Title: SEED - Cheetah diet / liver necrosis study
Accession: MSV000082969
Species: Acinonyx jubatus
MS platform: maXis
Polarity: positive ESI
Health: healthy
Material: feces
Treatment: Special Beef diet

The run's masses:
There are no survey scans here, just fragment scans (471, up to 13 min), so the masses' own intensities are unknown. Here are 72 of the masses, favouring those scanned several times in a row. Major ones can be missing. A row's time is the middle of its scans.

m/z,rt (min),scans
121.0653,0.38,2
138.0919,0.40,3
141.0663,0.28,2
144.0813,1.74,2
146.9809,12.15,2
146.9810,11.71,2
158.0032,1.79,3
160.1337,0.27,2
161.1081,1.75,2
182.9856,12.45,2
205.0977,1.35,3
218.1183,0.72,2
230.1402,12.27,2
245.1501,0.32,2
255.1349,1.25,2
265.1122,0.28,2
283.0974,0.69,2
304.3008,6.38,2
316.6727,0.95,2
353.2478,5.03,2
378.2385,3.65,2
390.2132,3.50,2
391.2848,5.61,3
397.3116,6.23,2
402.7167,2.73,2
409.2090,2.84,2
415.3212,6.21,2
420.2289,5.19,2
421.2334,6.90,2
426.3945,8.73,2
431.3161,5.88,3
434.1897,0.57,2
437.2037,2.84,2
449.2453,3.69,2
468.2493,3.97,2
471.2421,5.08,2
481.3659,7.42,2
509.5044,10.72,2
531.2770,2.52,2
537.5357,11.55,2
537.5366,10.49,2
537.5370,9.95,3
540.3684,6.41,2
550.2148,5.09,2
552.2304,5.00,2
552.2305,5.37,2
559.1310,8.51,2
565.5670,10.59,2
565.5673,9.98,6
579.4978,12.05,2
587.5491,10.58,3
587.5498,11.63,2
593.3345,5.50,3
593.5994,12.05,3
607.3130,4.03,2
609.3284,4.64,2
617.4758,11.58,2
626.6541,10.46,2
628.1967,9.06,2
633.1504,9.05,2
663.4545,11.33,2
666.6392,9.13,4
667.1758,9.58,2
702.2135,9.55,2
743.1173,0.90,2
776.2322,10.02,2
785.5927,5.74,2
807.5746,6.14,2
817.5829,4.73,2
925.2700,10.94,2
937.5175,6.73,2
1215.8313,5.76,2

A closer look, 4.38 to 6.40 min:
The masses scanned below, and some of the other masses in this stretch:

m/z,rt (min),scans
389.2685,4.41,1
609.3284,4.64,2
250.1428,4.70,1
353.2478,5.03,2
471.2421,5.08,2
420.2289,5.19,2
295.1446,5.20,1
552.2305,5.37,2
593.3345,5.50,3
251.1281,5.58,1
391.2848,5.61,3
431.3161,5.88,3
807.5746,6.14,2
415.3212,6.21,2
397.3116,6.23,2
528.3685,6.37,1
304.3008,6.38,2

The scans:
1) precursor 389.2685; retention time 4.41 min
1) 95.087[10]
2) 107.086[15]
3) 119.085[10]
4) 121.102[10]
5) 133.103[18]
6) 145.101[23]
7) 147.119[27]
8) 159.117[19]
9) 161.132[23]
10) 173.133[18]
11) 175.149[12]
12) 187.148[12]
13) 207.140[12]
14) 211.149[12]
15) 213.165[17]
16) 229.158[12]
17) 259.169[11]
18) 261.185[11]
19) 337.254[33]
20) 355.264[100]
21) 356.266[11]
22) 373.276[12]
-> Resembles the [M+H-H2O]+ spectrum of 3a,4b,7a-trihydroxy-5b-cholanoic acid (CC(CCC(=O)O)C1CCC2C3C(O)CC4C(O)C(O)CCC4(C)C3CCC12C, m/z 391.2843); the precursor differs by -H2. (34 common, 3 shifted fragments) Ion formula C24H37O4+. Treat the relationship as a lead only.
Annotated peaks: 95.087 C7H11+ | 107.086 C8H11+ | 119.085 C9H11+ | 121.102 C9H13+ | 159.117 C12H15+ | 161.132 C12H17+ | 173.133 C13H17+ | 175.149 C13H19+ | 187.148 C14H19+ | 211.149 C16H19+ | 213.165 C16H21+ | 261.185 C17H25O2+

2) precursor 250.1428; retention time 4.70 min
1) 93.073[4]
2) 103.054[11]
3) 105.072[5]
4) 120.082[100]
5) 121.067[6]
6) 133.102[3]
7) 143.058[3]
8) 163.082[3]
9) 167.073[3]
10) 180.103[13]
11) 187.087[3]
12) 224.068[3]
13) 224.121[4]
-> Ion formula C14H20NO3+; adduct and structure open. Class: Carboxylic acids and derivatives.
Annotated peaks: 103.054 C8H7+ | 120.082 C8H10N+ | 180.103 C10H14NO2+ (loss of C4H6O)

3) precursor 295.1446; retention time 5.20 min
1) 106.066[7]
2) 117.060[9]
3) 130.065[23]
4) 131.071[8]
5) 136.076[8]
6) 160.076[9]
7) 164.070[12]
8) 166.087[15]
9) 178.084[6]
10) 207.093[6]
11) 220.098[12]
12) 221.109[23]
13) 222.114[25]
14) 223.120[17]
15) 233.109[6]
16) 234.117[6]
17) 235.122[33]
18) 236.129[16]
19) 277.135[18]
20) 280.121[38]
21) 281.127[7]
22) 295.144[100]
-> Ion formula C18H19N2O2+; adduct and structure open. Class: Indoles and derivatives.
Annotated peaks: 106.066 C7H8N+ | 130.065 C9H8N+ | 136.076 C8H10NO+ | 160.076 C10H10NO+ | 166.087 C9H12NO2+ | 207.093 C14H11N2+ (loss of C4H8O2) | 221.109 C15H13N2+ (loss of C3H6O2) | 233.109 C16H13N2+ (loss of C2H6O2) | 234.117 C16H14N2+• | 277.135 C18H17N2O+ (loss of H2O) | 280.121 C17H16N2O2+• | 295.144 C18H19N2O2+ (precursor)

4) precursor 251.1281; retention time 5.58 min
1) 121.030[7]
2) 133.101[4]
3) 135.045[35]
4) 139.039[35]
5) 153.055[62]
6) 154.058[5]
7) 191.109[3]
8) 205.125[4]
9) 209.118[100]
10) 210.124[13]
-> C14H19O4+; most likely C14H18O4 as [M+H]+. No structure assigned.
Annotated peaks: 133.101 C10H13+ | 135.045 C8H7O2+ | 139.039 C7H7O3+ | 153.055 C8H9O3+ (loss of C6H10O) | 209.118 C12H17O3+ (loss of C2H2O)

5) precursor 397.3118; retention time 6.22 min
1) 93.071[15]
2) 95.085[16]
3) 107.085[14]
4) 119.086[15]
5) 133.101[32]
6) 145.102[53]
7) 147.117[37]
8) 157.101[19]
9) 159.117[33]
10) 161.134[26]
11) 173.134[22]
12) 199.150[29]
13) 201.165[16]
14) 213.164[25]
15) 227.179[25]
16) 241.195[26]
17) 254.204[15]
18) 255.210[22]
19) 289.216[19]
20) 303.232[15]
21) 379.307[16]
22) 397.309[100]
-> Ion formula C27H41O2+; adduct and structure open. Class: Steroids and steroid derivatives.
Annotated peaks: 93.071 C7H9+ | 119.086 C9H11+ | 145.102 C11H13+ | 147.117 C11H15+ | 157.101 C12H13+ | 159.117 C12H15+ | 161.134 C12H17+ | 173.134 C13H17+ | 199.150 C15H19+ | 201.165 C15H21+ | 213.164 C16H21+ | 241.195 C18H25+ | 254.204 C19H26+• | 255.210 C19H27+ | 303.232 C20H31O2+ (loss of C7H10) | 397.309 C27H41O2+ (precursor)

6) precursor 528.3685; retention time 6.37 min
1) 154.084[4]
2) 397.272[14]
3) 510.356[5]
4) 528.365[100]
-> C30H51NNaO5+; most likely C30H51NO5 as [M+Na]+. No structure assigned. Class: Steroids and steroid derivatives.
Annotated peaks: 154.084 C6H13NNaO2+ | 397.272 C24H38NaO3+ | 510.356 C30H49NNaO4+ (loss of H2O) | 528.365 C30H51NNaO5+ (precursor)
Possible structures for C30H51NO5 [M+Na]+ (probability): 36% leucinodeoxycholic acid, CC(C)CC(NC(=O)CCC(C)C1CCC2C3CCC4CC(O)CCC4(C)C3CC(O)C12C)C(=O)O | 8% Ile-DCA, CCC(C)C(NC(=O)CCC(C)C1CCC2C3CCC4CC(O)CCC4(C)C3CC(O)C12C)C(=O)O | 56% other

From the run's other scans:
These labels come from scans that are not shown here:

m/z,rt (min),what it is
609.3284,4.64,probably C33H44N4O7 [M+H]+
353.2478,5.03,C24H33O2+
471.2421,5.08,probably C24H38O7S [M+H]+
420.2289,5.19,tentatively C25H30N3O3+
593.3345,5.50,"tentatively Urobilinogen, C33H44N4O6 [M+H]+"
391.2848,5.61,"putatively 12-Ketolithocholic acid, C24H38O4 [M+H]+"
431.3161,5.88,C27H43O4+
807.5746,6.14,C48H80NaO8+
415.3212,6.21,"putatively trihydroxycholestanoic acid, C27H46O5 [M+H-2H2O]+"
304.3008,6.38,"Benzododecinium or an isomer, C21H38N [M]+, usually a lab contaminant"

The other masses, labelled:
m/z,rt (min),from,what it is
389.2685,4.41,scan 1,C24H37O4+
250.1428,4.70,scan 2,C14H20NO3+
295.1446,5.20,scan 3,C18H19N2O2+
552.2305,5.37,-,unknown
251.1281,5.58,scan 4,probably C14H18O4 [M+H]+
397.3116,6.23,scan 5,C27H41O2+
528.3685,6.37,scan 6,probably C30H51NO5 [M+Na]+